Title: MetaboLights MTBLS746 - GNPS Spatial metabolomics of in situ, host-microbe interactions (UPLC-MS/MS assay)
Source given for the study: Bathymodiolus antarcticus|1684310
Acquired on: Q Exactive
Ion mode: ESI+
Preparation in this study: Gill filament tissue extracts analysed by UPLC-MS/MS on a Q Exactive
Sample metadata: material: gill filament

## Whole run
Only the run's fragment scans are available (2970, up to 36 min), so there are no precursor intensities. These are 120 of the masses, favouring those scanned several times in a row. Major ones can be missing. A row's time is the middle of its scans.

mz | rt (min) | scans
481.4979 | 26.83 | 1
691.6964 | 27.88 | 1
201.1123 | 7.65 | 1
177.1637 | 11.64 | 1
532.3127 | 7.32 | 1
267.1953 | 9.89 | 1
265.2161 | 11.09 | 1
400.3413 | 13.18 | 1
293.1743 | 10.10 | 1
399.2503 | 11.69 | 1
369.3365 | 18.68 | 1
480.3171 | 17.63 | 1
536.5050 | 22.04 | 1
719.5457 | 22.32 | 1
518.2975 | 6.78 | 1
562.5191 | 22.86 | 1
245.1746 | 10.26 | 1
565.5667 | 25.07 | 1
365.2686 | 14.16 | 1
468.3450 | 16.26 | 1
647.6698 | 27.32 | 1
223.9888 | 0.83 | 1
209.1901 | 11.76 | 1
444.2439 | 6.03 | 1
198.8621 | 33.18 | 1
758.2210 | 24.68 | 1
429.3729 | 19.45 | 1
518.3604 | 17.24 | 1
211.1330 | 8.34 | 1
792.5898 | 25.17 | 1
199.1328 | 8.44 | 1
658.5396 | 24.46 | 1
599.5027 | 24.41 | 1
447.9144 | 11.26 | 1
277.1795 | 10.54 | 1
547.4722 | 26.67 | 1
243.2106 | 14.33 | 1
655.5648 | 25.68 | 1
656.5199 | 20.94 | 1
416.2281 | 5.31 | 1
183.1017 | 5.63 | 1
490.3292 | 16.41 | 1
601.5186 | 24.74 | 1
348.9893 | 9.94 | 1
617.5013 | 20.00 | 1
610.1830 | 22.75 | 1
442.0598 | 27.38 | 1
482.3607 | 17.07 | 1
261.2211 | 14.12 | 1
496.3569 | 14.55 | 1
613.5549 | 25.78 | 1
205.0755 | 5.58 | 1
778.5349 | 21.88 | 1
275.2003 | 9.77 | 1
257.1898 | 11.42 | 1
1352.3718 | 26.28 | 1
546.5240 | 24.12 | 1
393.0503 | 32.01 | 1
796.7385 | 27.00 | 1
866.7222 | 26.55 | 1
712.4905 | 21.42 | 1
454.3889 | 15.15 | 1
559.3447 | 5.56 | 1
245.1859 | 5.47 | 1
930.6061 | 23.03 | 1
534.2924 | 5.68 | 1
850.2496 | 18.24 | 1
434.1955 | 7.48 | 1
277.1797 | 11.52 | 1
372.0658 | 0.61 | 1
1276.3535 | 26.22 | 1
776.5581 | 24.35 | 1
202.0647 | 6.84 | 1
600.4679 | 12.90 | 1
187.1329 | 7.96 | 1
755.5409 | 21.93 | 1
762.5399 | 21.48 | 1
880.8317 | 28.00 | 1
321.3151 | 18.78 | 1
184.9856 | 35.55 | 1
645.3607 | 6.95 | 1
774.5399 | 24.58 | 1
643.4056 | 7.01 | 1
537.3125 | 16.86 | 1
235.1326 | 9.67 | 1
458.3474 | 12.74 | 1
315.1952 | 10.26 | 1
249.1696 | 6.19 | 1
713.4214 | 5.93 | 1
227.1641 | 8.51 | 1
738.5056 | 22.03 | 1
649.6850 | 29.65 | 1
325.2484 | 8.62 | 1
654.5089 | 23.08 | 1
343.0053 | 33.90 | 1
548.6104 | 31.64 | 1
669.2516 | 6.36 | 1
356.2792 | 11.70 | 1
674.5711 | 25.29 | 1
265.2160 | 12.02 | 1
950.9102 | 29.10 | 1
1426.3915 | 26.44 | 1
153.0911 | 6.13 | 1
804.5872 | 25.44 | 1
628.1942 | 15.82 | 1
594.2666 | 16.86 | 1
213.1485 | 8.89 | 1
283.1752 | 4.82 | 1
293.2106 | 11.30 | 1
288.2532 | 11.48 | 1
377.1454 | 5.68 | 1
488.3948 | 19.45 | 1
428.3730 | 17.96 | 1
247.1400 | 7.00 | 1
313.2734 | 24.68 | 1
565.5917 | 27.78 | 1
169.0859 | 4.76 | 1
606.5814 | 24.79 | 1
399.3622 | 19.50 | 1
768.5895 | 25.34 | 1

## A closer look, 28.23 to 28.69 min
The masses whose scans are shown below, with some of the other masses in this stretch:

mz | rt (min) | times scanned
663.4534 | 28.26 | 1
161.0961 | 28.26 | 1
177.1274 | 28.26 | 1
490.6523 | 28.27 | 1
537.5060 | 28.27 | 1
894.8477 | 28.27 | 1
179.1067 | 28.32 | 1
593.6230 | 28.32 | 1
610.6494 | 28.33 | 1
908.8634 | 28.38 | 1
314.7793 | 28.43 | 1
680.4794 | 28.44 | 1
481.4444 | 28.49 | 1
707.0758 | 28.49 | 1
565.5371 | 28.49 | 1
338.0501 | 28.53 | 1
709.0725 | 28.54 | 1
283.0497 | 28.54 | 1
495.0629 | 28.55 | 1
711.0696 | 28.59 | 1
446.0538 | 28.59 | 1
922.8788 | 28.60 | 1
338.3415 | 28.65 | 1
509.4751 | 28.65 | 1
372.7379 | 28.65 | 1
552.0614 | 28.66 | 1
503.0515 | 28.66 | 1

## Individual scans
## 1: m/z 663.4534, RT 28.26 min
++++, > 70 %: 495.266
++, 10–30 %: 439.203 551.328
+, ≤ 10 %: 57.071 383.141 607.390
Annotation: Likely Tris(2,4-di-tert-butylphenyl)phosphate, CC(C)(C)c1ccc(OP(=O)(Oc2ccc(C(C)(C)C)cc2C(C)(C)C)Oc2ccc(C(C)(C)C)cc2C(C)(C)C)c(C(C)(C)C)c1 (C42H63O4P, [M+H]+).

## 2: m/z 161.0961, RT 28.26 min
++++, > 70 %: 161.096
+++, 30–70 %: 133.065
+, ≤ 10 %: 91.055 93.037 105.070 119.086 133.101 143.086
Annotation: Composition C11H13O+; not identified further. Estimated probability 1.00.
Annotated peaks:
  91.055 C7H7+ (C4H6O lost)
  105.070 C8H9+ (C3H4O lost)
  119.086 C9H11+ (C2H2O lost)
  133.065 C9H9O+ (C2H4 lost)
  133.101 C10H13+ (CO lost)
  161.096 precursor

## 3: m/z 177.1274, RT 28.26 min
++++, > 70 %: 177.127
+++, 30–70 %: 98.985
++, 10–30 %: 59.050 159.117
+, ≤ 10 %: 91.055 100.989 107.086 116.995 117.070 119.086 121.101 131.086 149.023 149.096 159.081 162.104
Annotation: Composition C12H17O+; not identified further.

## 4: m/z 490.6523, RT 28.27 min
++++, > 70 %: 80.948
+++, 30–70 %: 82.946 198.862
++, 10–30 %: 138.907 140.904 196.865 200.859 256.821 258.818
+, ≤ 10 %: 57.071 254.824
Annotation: Likely inorganic or metal-containing ion. Estimated probability 0.80.

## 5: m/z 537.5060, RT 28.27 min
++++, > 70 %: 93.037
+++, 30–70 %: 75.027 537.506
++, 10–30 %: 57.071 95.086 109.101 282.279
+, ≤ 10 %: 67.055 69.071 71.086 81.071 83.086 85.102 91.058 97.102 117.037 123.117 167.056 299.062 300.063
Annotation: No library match. Tentative formulas, best first: C35H69OS+, score 0.43. By mass alone: 109.101 C8H13+, 95.086 C7H11+, 85.102 C6H13+, 83.086 C6H11+, 81.071 C6H9+.

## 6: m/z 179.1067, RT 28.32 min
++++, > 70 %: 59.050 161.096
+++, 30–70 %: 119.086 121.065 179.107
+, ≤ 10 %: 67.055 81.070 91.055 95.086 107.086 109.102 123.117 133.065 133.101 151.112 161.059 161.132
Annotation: Likely formula C11H14O2 ([M+H]+, ion C11H15O2+). Estimated probability 0.95.
Chance of each structure for C11H14O2 [M+H]+:
  0.31 1-[4-(2-hydroxypropan-2-yl)phenyl]ethanone, CC(=O)c1ccc(C(C)(C)O)cc1
  0.08 1-[3-(2-hydroxypropan-2-yl)phenyl]ethanone, CC(=O)c1cccc(C(C)(C)O)c1
  0.61 none of these
Annotated peaks:
  59.050 C3H7O+
  81.070 C6H9+ (C5H6O2 lost)
  91.055 C7H7+ (C4H8O2 lost)
  95.086 C7H11+ (C4H4O2 lost)
  109.102 C8H13+ (C3H2O2 lost)
  119.086 C9H11+ (C2H4O2 lost)
  121.065 C8H9O+ (C3H6O lost)
  133.065 C9H9O+ (C2H6O lost)
  133.101 C10H13+ (CH2O2 lost)
  161.096 C11H13O+ (H2O lost)
  179.107 precursor

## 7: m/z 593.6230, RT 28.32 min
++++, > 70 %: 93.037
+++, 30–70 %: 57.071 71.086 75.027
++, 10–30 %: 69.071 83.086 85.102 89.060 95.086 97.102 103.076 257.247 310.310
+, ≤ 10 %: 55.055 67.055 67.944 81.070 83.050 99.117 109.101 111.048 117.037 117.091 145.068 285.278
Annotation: Composition C40H81O2+; not identified further. Estimated probability 0.91.
Annotated peaks:
  57.071 C4H9+
  67.055 C5H7+
  69.071 C5H9+
  71.086 C5H11+
  81.070 C6H9+
  83.086 C6H11+
  85.102 C6H13+
  95.086 C7H11+
  97.102 C7H13+
  103.076 C5H11O2+
  109.101 C8H13+
  117.091 C6H13O2+

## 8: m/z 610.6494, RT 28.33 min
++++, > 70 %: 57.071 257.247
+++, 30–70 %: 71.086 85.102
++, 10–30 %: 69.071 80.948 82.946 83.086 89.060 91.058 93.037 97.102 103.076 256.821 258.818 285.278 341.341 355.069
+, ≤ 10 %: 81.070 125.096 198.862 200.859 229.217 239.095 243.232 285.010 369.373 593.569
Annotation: Likely formula C40H80O2 ([M+NH4]+, ion C40H84NO2+). Estimated probability 0.88.
Annotated peaks:
  57.071 C4H9+
  69.071 C5H9+
  71.086 C5H11+
  81.070 C6H9+
  83.086 C6H11+
  85.102 C6H13+
  97.102 C7H13+
  103.076 C5H11O2+
  125.096 C8H13O+
  229.217 C14H29O2+
  243.232 C15H31O2+
  257.247 C16H33O2+
  369.373 C24H49O2+

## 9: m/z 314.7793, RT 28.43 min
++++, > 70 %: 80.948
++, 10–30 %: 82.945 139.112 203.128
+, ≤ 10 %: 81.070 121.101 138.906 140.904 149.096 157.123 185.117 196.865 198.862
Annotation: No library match. No formula scored well.

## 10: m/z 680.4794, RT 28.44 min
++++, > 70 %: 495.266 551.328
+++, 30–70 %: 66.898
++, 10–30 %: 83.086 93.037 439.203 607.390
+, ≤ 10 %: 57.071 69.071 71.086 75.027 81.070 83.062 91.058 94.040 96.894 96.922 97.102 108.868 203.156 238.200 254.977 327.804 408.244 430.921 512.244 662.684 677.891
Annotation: Tentative composition C42H67NO4P+. Another ion of the same compound would help confirm this.

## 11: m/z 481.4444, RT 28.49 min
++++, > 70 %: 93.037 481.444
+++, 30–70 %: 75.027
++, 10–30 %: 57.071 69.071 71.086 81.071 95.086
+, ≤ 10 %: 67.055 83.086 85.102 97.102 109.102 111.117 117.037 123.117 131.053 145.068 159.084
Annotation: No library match. Tentative formulas, best first: C31H61OS+, score 0.23. By mass alone: 109.102 C8H13+, 97.102 C7H13+, 95.086 C7H11+, 85.102 C6H13+, 83.086 C6H11+, 81.071 C6H9+, 67.055 C5H7+.

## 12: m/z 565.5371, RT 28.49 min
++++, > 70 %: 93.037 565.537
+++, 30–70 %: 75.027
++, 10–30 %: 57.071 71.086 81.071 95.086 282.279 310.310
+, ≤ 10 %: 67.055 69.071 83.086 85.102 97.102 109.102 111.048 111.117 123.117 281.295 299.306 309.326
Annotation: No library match. Tentative formulas, best first: C37H73OS+, score 0.46. By mass alone: 109.102 C8H13+, 97.102 C7H13+, 95.086 C7H11+, 85.102 C6H13+, 83.086 C6H11+, 81.071 C6H9+, 71.086 C5H11+.

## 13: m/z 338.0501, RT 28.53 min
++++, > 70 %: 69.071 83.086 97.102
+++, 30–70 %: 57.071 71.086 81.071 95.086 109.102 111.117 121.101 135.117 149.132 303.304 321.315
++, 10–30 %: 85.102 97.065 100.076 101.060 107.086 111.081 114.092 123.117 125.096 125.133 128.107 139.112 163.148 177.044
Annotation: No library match. Tentative formulas, best first: C14H17BrN3O2+, score 0.37; C17H15Cl2FNO+, score 0.34. By mass alone: 135.117 C10H15+, 128.107 C7H14NO+, 125.133 C9H17+, 125.096 C8H13O+, 123.117 C9H15+, 121.101 C9H13+, 114.092 C6H12NO+, 111.117 C8H15+, 111.081 C7H11O+, 109.102 C8H13+, 107.086 C8H11+, 101.060 C5H9O2+, 100.076 C5H10NO+, 97.102 C7H13+, 97.065 C6H9O+, 95.086 C7H11+, 85.102 C6H13+, 83.086 C6H11+, 81.071 C6H9+, 71.086 C5H11+, 69.071 C5H9+.

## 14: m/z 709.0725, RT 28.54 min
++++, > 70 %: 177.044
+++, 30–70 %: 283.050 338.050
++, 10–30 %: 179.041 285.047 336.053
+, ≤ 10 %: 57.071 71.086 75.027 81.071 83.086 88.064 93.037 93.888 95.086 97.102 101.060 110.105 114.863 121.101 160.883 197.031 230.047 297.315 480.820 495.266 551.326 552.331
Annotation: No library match. No formula scored well. By mass alone: 121.101 C9H13+, 101.060 C5H9O2+, 97.102 C7H13+, 95.086 C7H11+, 83.086 C6H11+, 81.071 C6H9+.

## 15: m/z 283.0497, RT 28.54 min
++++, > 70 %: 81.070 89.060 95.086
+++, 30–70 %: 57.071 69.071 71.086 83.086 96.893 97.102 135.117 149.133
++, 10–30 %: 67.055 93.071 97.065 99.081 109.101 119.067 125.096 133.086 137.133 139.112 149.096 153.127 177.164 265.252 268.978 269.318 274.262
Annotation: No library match. No formula scored well. By mass alone: 133.086 C6H13O3+, 125.096 C8H13O+, 99.081 C6H11O+, 97.102 C7H13+, 97.065 C6H9O+, 95.086 C7H11+, 93.071 C7H9+, 89.060 C4H9O2+, 83.086 C6H11+, 81.070 C6H9+.

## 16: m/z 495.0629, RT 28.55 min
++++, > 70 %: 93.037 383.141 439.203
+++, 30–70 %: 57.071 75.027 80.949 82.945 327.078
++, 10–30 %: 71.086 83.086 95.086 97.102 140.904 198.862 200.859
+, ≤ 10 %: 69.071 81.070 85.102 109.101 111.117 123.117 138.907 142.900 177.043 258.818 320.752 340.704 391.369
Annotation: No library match. No formula scored well. By mass alone: 123.117 C9H15+, 111.117 C8H15+, 109.101 C8H13+, 97.102 C7H13+, 95.086 C7H11+, 85.102 C6H13+, 83.086 C6H11+, 81.070 C6H9+, 71.086 C5H11+.

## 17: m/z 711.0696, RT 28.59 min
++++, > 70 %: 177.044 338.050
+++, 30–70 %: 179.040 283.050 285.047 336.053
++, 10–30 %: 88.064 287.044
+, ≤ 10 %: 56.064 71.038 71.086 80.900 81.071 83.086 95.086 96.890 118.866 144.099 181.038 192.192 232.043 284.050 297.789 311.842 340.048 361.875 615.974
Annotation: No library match. No formula scored well. By mass alone: 95.086 C7H11+, 71.086 C5H11+.

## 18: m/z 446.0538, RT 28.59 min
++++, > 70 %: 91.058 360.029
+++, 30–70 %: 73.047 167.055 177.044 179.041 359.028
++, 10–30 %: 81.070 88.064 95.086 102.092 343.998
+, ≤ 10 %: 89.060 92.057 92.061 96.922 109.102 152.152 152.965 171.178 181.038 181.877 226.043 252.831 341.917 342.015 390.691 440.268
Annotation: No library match. No formula scored well. By mass alone: 109.102 C8H13+, 102.092 C5H12NO+, 95.086 C7H11+, 89.060 C4H9O2+, 81.070 C6H9+.

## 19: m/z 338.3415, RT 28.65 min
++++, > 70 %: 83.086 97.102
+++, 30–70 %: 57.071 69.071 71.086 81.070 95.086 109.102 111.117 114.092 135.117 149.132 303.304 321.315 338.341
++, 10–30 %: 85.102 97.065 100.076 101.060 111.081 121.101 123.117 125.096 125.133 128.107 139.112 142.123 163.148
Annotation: Likely formula C22H43NO ([M+H]+, ion C22H44NO+). Estimated probability 0.95.
Annotated peaks:
  57.071 C4H9+
  69.071 C5H9+
  71.086 C5H11+
  81.070 C6H9+
  83.086 C6H11+
  85.102 C6H13+
  95.086 C7H11+
  97.065 C6H9O+
  97.102 C7H13+
  100.076 C5H10NO+
  109.102 C8H13+
  111.081 C7H11O+
  111.117 C8H15+
  114.092 C6H12NO+
  121.101 C9H13+
  123.117 C9H15+
  125.096 C8H13O+
  125.133 C9H17+
  128.107 C7H14NO+
  135.117 C10H15+
  139.112 C9H15O+
  142.123 C8H16NO+
  149.132 C11H17+
  163.148 C12H19+
  338.341 precursor

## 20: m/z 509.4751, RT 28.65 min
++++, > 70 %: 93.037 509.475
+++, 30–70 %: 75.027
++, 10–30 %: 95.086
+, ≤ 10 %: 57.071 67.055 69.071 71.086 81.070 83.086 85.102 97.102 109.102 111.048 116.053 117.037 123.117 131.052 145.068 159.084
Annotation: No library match. Tentative formulas, best first: C33H65OS+, score 0.45. By mass alone: 109.102 C8H13+, 95.086 C7H11+, 83.086 C6H11+, 81.070 C6H9+.

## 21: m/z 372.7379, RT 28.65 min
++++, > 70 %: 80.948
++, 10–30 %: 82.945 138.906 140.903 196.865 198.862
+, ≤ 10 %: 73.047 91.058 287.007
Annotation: Likely inorganic or metal-containing ion. Estimated probability 0.80.

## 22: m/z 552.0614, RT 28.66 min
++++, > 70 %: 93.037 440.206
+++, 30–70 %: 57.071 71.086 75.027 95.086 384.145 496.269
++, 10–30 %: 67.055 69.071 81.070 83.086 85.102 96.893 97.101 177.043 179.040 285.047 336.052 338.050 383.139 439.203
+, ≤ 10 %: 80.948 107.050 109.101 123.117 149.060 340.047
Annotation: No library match. No formula scored well. By mass alone: 123.117 C9H15+, 109.101 C8H13+, 107.050 C7H7O+, 97.101 C7H13+, 95.086 C7H11+, 85.102 C6H13+, 83.086 C6H11+, 81.070 C6H9+, 71.086 C5H11+, 69.071 C5H9+.

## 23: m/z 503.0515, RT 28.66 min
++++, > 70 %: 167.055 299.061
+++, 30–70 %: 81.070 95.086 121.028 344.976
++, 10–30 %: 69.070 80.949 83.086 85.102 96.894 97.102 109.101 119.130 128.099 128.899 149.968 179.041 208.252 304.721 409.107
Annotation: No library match. No formula scored well. By mass alone: 121.028 C7H5O2+, 119.130 C4H15N4+, 109.101 C8H13+, 97.102 C7H13+, 95.086 C7H11+, 83.086 C6H11+, 81.070 C6H9+, 69.070 C5H9+.

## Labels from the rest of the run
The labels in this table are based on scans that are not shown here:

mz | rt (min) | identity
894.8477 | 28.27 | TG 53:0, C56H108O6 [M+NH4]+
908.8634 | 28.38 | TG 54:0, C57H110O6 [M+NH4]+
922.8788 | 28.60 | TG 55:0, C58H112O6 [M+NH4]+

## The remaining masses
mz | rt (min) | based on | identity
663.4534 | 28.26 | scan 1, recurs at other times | likely Tris(2,4-di-tert-butylphenyl)phosphate, C42H63O4P [M+H]+, usually a lab contaminant (perhaps background, or a peak's tail)
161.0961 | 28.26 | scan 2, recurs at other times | C11H13O+ (perhaps background, or a peak's tail)
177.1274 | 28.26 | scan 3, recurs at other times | probably C12H17O+ (perhaps background, or a peak's tail)
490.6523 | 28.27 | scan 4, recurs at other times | probably an inorganic or metal-containing ion (perhaps background, or a peak's tail)
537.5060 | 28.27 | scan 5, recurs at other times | not assigned (perhaps background, or a peak's tail)
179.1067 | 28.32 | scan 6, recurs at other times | probably C11H14O2 [M+H]+ (perhaps background, or a peak's tail)
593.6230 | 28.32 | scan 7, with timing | probably [M+H]+ of the molecule that gives 610.6494 (C40H80O2)
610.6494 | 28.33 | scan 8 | probably C40H80O2 [M+NH4]+
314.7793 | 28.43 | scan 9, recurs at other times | not assigned (perhaps background, or a peak's tail)
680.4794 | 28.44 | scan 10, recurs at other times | tentatively C42H67NO4P+ (perhaps background, or a peak's tail)
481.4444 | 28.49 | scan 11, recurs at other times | not assigned (perhaps background, or a peak's tail)
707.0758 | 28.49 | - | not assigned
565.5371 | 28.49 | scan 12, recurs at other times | not assigned (perhaps background, or a peak's tail)
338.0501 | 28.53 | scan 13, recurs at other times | not assigned (perhaps background, or a peak's tail)
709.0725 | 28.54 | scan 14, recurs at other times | not assigned (perhaps background, or a peak's tail)
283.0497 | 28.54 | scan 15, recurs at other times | not assigned (perhaps background, or a peak's tail)
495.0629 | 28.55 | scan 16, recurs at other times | not assigned (perhaps background, or a peak's tail)
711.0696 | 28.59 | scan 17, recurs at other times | not assigned (perhaps background, or a peak's tail)
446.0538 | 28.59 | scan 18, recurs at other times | not assigned (perhaps background, or a peak's tail)
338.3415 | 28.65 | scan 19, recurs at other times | probably C22H43NO [M+H]+ (perhaps background, or a peak's tail)
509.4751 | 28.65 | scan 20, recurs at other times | not assigned (perhaps background, or a peak's tail)
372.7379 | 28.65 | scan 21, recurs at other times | probably an inorganic or metal-containing ion (perhaps background, or a peak's tail)
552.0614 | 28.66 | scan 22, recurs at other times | not assigned (perhaps background, or a peak's tail)
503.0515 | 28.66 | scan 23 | not assigned

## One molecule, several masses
- At 28.33 min, 2 masses probably come from one molecule, C40H80O2: 610.6494 [M+NH4]+ and 593.6230 [M+H]+.